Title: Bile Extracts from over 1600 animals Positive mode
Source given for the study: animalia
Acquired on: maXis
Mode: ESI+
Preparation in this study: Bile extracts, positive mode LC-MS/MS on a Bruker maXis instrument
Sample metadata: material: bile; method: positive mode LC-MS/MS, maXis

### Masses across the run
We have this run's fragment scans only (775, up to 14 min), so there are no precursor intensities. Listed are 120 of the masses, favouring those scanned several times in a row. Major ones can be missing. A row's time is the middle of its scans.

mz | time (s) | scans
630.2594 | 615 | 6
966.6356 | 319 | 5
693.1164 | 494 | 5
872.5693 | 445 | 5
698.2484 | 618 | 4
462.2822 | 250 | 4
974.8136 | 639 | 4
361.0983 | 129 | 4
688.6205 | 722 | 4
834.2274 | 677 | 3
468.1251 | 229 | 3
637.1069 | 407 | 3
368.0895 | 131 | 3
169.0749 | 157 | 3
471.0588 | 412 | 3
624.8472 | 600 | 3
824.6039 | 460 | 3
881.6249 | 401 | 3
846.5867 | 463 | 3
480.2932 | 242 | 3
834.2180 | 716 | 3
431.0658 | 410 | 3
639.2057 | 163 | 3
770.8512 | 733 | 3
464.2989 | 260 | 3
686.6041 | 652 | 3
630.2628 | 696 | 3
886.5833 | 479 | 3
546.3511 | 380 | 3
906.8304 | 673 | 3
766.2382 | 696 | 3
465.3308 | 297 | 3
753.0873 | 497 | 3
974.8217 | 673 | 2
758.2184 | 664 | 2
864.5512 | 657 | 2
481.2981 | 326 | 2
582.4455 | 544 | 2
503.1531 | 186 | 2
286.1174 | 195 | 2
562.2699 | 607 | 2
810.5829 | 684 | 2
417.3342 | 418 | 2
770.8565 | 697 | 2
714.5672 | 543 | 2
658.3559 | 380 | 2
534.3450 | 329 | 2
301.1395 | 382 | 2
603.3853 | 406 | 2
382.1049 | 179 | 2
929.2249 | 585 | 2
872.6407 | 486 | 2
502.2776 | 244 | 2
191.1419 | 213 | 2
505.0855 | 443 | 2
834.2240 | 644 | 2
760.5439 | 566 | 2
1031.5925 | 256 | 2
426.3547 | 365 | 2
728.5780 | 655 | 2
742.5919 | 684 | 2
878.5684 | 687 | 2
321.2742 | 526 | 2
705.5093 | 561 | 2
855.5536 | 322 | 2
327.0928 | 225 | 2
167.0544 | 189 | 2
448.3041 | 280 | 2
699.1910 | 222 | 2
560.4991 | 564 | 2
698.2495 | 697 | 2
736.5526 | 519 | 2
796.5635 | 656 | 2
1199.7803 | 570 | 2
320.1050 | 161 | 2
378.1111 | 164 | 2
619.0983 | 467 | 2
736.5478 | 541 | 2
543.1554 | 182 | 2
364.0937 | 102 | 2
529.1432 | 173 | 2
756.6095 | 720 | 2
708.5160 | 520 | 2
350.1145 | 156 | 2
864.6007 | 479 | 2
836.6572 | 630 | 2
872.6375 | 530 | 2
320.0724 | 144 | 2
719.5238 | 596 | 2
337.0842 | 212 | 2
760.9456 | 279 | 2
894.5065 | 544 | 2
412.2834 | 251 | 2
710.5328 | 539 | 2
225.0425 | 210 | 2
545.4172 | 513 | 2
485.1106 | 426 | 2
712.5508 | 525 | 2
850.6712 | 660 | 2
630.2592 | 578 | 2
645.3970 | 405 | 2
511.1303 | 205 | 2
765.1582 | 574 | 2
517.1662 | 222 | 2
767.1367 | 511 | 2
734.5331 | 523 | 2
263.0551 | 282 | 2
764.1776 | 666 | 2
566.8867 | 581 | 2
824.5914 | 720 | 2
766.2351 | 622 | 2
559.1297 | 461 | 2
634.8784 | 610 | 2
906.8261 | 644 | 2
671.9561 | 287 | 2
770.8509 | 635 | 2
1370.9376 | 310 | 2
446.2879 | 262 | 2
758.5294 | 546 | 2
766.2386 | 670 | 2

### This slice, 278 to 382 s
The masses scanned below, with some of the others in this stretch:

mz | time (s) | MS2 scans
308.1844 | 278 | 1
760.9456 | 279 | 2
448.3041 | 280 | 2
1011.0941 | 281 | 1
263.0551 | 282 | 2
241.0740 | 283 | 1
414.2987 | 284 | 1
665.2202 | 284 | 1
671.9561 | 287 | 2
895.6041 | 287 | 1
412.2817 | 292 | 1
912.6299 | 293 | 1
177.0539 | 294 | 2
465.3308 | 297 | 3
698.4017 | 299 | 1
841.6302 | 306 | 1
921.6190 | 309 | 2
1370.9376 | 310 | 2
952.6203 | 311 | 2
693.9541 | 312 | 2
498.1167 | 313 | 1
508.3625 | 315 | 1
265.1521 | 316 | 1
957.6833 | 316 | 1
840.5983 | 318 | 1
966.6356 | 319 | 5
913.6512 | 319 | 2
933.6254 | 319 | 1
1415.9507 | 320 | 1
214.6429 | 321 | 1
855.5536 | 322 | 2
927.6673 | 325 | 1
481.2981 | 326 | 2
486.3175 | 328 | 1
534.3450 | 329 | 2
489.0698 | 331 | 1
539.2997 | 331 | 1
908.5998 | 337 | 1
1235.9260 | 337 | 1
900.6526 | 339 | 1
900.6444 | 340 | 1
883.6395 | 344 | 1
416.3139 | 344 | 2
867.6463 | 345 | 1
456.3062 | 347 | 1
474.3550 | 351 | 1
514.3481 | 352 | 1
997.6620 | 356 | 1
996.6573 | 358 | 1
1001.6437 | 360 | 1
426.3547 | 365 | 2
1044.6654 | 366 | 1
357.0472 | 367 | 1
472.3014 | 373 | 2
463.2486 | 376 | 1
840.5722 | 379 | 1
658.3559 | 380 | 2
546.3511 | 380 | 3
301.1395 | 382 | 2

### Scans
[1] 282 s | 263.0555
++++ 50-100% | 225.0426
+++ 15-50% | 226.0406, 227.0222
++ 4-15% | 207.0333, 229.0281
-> Likely siloxane background ion.

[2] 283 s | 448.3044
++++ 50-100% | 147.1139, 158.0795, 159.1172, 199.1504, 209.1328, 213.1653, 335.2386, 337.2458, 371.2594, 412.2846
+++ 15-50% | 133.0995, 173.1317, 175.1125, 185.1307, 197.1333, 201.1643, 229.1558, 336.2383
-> Ion formula C26H42NO5+; adduct and structure open. Class: Steroids and steroid derivatives.
Fragment ions:
  133.0995: C10H13+
  158.0795: C7H12NO3+
  159.1172: C12H15+
  173.1317: C13H17+
  175.1125: C12H15O+
  185.1307: C14H17+
  197.1333: C15H17+
  201.1643: C15H21+
  209.1328: C16H17+
  213.1653: C16H21+
  229.1558: C16H21O+
  335.2386: C24H31O+
  371.2594: C24H35O3+ (C2H7NO2 lost)
  412.2846: C26H38NO3+ (2 H2O lost)

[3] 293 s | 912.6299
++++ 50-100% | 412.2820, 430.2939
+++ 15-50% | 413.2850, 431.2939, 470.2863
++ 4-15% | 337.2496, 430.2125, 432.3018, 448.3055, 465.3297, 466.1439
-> Ion formula probably C52H86N3O10+. Another ion of the same compound would help confirm this.

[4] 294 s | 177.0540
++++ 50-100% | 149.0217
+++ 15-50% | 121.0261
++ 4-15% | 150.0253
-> Ion formula C10H9O3+; adduct and structure open. This scan alone may not settle the call.
Fragment ions:
  149.0217: C8H5O3+ (C2H4 lost)
Chance of each structure for C10H10O4 [M+H-H2O]+:
  Monoethyl phthalate, CCOC(=O)c1ccccc1C(=O)O 0.32
  not listed 0.68

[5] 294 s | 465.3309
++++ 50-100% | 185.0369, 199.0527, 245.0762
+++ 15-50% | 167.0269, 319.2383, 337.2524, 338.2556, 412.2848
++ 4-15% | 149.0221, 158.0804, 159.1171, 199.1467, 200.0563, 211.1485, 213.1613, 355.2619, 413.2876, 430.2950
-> Ion formula probably C26H45N2O5+. Another ion of the same compound would help confirm this.
Fragment ions:
  149.0221: C8H5O3+
  158.0804: C7H12NO3+
  159.1171: C12H15+
  199.1467: C15H19+
  211.1485: C16H19+
  337.2524: C24H33O+
  412.2848: C26H38NO3+ (2 H2O + NH3 lost)
  430.2950: C26H40NO4+ (H2O + NH3 lost)

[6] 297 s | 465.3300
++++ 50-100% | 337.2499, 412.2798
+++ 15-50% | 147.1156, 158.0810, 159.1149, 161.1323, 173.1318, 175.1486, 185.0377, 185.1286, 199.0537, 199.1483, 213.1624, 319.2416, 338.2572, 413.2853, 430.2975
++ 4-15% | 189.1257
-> Ion formula probably C26H45N2O5+. Another ion of the same compound would help confirm this.
Fragment ions:
  147.1156: C11H15+
  158.0810: C7H12NO3+
  159.1149: C12H15+
  161.1323: C12H17+
  173.1318: C13H17+
  175.1486: C13H19+
  185.1286: C9H17N2O2+
  189.1257: C13H17O+
  199.1483: C15H19+
  213.1624: C16H21+
  319.2416: C24H31+
  412.2798: C26H38NO3+ (2 H2O + NH3 lost)
  430.2975: C26H40NO4+ (H2O + NH3 lost)

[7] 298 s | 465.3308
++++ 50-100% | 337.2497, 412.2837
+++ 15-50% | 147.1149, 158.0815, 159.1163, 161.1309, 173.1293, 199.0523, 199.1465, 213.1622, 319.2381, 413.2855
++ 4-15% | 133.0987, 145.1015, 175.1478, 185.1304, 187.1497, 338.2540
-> Ion formula probably C26H45N2O5+. Another ion of the same compound would help confirm this.
Fragment ions:
  133.0987: C5H13N2O2+
  145.1015: C11H13+
  147.1149: C11H15+
  158.0815: C7H12NO3+
  159.1163: C12H15+
  161.1309: C12H17+
  173.1293: C8H17N2O2+
  175.1478: C13H19+
  185.1304: C14H17+
  187.1497: C14H19+
  199.1465: C15H19+
  213.1622: C16H21+
  412.2837: C26H38NO3+ (2 H2O + NH3 lost)

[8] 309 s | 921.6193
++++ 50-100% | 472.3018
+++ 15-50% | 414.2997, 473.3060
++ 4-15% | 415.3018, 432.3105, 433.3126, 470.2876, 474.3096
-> Ion formula C52H86N2NaO10+; adduct and structure open.

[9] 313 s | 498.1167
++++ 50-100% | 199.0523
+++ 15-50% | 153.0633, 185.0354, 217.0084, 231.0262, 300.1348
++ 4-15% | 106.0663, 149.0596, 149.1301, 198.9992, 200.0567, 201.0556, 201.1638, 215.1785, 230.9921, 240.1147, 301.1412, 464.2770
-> Candidate ion formulas, none certain: C20H24N3O10S+, score 0.11. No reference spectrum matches.

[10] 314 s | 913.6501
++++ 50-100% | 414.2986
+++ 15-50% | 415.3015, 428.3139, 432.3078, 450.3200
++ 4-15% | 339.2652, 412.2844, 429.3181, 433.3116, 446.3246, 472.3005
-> Ion formula probably C58H89O8+. Another ion of the same compound would help confirm this.
Fragment ions:
  339.2652: C24H35O+

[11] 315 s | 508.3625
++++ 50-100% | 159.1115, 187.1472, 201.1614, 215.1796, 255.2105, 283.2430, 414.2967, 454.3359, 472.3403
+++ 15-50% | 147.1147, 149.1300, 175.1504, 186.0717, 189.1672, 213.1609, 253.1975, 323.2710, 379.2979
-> Ion formula probably C29H50NO6+. Class: Steroids and steroid derivatives.
Fragment ions:
  187.1472: C14H19+
  201.1614: C15H21+
  215.1796: C16H23+
  253.1975: C19H25+
  255.2105: C19H27+
  283.2430: C21H31+
  379.2979: C27H39O+
  454.3359: C29H44NO3+ (3 H2O lost)
  472.3403: C29H46NO4+ (2 H2O lost)

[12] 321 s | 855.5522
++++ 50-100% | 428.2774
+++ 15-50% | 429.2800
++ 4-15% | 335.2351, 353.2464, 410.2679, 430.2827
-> Ion formula probably C52H75N2O8+. Another ion of the same compound would help confirm this.
Fragment ions:
  410.2679: C26H36NO3+
  428.2774: C26H38NO4+

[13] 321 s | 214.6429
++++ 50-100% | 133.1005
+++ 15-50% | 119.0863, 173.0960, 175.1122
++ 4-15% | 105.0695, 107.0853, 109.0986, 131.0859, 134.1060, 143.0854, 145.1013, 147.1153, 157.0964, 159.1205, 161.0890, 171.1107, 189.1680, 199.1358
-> No confident formula. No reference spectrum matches.

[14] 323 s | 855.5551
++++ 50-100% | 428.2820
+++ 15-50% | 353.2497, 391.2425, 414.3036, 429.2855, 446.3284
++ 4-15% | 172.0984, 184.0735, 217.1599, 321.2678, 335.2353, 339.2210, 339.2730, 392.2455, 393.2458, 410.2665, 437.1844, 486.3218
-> Ion formula probably C52H75N2O8+. Another ion of the same compound would help confirm this.
Fragment ions:
  217.1599: C15H21O+
  410.2665: C26H36NO3+
  437.1844: C28H25N2O3+
  486.3218: C29H44NO5+

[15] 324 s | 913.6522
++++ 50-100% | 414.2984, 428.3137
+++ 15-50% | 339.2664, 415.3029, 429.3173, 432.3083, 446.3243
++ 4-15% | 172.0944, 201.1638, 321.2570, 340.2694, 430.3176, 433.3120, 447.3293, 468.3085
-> Ion formula probably C58H89O8+. Another ion of the same compound would help confirm this.
Fragment ions:
  201.1638: C15H21+
  321.2570: C24H33+
  339.2664: C24H35O+

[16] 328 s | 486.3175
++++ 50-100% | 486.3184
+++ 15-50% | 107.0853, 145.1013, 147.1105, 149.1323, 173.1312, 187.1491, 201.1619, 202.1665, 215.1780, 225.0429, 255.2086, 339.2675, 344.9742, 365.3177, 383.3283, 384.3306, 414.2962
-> Ion formula probably C27H45NNaO5+. Another ion of the same compound would help confirm this.
Fragment ions:
  107.0853: C8H11+
  145.1013: C11H13+
  149.1323: C11H17+
  187.1491: C14H19+
  383.3283: C25H44NaO+
  486.3184: precursor

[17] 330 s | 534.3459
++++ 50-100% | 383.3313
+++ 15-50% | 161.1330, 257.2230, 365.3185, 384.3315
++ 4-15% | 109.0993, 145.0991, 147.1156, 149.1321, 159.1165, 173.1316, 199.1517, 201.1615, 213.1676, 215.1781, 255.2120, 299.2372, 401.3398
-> Ion formula C27H52NO7S+; adduct and structure open. This scan alone may not settle the call.
Fragment ions:
  109.0993: C8H13+
  147.1156: C11H15+
  149.1321: C11H17+
  159.1165: C12H15+
  161.1330: C12H17+
  173.1316: C13H17+
  199.1517: C12H23S+
  201.1615: C15H21+
  213.1676: C13H25S+
  215.1781: C16H23+
  299.2372: C18H35OS+
  383.3313: C24H47OS+
  384.3315: C23H46NOS+
  401.3398: C24H49O2S+

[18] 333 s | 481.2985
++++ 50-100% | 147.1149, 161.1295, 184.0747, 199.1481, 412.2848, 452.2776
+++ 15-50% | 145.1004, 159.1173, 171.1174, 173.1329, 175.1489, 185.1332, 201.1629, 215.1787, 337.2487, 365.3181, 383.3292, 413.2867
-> No confident formula. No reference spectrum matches.

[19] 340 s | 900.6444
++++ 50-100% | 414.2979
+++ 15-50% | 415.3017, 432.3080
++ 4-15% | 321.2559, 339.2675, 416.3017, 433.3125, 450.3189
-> Ion formula probably C52H87N2O10+. What was isolated is the M+1 isotope of that ion.

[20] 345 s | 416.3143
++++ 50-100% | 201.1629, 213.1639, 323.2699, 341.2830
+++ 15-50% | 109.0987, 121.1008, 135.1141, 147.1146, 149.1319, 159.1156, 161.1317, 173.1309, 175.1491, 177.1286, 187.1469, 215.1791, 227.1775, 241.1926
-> Ion formula C26H42NO3+; adduct and structure open. Class: Steroids and steroid derivatives.
Fragment ions:
  121.1008: C9H13+
  149.1319: C11H17+
  159.1156: C12H15+
  161.1317: C12H17+
  173.1309: C13H17+
  175.1491: C13H19+
  177.1286: C12H17O+
  187.1469: C14H19+
  201.1629: C15H21+
  213.1639: C16H21+
  215.1791: C16H23+
  227.1775: C17H23+
  241.1926: C18H25+
  323.2699: C24H35+ (C2H7NO3 lost)
  341.2830: C24H37O+ (C2H5NO2 lost)

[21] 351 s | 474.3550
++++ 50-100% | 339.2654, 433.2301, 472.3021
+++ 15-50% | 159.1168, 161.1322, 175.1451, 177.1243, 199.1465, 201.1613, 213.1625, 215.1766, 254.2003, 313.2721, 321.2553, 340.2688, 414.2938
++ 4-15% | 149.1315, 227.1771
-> Ion formula C29H48NO4+; adduct and structure open. Some main peaks are unassigned, so the spectrum may be mixed.

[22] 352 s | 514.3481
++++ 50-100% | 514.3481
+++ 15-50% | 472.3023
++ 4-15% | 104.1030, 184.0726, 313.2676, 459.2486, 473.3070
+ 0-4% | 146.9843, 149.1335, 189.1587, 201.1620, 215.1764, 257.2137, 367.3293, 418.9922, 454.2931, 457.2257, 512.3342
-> Mass differences fit C3H6 to 472.3023. By mass alone: 149.1335 C11H17+. No confident formula. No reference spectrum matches.

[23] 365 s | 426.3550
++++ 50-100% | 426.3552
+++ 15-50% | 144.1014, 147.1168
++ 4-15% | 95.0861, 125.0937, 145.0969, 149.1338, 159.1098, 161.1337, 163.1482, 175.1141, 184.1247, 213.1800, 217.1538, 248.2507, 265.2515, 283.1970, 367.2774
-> Ion formula C25H48NO4+; adduct and structure open. This scan alone may not settle the call.

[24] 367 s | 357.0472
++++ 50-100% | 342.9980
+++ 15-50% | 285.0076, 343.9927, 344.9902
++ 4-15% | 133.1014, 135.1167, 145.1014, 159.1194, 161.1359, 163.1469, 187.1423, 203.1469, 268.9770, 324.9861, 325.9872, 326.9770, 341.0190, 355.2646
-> By mass alone: 145.1014 C11H13+, 133.1014 C10H13+. No confident formula. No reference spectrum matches.

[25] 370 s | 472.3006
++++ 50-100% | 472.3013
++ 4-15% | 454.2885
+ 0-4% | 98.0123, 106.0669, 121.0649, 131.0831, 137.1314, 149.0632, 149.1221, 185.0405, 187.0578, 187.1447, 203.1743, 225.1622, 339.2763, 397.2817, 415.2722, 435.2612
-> Mass differences fit H2O to 454.2885. No confident formula. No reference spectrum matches.

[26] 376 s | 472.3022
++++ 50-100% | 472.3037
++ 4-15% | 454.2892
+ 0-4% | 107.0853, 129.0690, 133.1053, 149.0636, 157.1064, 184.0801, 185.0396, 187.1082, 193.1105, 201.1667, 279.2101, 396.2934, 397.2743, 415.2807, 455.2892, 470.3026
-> Likely Glycoursodeoxycholic acid, CC(CCC(=O)NCC(=O)O)C1CCC2C3C(O)CC4CC(O)CCC4(C)C3CCC12C (C26H43NO5, [M+Na]+). Class: Steroids and steroid derivatives. Another ion of the same compound would help confirm this.
Fragment ions:
  107.0853: C8H11+
  187.1082: C11H16NaO+
  396.2934: C26H38NO2+
  454.2892: C26H41NNaO4+ (H2O lost)
  472.3037: precursor

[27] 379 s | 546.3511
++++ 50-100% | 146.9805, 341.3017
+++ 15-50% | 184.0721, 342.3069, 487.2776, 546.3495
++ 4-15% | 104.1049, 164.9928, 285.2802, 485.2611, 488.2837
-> Likely the lipid LPC 18:0 (C26H54NO7P, [M+Na]+).
Fragment ions:
  146.9805: C2H5NaO4P+
  285.2802: C18H37O2+
  341.3017: C21H41O3+
  487.2776: C23H45NaO7P+ (C3H9N lost)
  546.3495: precursor

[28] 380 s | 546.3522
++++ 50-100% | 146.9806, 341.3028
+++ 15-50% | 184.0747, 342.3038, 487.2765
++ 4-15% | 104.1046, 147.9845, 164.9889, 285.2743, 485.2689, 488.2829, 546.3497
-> Likely the lipid LPC 18:0 (C26H54NO7P, [M+Na]+).
Fragment ions:
  146.9806: C2H5NaO4P+
  341.3028: C21H41O3+
  487.2765: C23H45NaO7P+ (C3H9N lost)
  546.3497: precursor

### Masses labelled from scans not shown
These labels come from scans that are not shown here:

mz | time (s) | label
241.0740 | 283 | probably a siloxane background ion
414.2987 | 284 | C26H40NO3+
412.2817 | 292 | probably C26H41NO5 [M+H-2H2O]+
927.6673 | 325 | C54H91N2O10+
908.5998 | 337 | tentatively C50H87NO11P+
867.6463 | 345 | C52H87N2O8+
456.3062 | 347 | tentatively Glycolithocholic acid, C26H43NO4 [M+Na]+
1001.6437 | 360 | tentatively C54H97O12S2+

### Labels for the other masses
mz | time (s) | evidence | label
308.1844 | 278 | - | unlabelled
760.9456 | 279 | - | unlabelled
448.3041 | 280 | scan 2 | C26H42NO5+
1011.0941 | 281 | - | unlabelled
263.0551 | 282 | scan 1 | probably a siloxane background ion
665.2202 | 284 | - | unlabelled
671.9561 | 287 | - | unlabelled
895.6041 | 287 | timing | probably [2M+H]+ of the molecule that gives 412.2817 (C26H41NO5)
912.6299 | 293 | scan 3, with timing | probably [2M+NH4]+ of the molecule that gives 412.2817 (C26H41NO5)
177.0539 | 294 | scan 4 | probably C10H9O3+
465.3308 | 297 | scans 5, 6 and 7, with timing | probably [M+NH4]+ of the molecule that gives 412.2817 (C26H41NO5)
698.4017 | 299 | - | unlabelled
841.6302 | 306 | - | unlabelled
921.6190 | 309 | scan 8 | C52H86N2NaO10+
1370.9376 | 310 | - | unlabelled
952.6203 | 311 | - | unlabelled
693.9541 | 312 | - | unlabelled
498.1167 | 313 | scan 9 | unlabelled
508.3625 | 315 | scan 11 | tentatively C29H50NO6+
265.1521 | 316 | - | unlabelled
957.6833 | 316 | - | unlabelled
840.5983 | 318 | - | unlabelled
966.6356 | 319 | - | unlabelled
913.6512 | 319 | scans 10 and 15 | tentatively C58H89O8+
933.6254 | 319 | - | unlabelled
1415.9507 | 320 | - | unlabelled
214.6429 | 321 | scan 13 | unlabelled
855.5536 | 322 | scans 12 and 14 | tentatively C52H75N2O8+
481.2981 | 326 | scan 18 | unlabelled
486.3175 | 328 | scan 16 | tentatively C27H45NNaO5+
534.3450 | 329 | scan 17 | probably C27H52NO7S+
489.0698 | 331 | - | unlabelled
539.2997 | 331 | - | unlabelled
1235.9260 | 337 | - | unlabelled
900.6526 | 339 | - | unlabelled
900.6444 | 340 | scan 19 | perhaps an isotope peak of C52H87N2O10+
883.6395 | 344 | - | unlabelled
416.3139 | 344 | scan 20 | C26H42NO3+
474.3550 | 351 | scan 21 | probably C29H48NO4+ (the spectrum may be mixed)
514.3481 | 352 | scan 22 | unlabelled
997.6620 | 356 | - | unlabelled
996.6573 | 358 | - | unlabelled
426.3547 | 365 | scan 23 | probably C25H48NO4+
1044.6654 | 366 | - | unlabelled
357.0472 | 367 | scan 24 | unlabelled
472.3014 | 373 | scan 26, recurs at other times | likely Glycoursodeoxycholic acid, C26H43NO5 [M+Na]+ (perhaps background, or a peak's tail)
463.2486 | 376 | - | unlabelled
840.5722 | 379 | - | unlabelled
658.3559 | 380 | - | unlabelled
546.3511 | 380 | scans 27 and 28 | likely LPC 18:0, C26H54NO7P [M+Na]+
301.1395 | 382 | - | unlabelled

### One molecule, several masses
- At 292 s, 4 masses probably come from one molecule, C26H41NO5: 412.2817 [M+H-2H2O]+, 465.3308 [M+NH4]+, 895.6041 [2M+H]+ and 912.6299 [2M+NH4]+.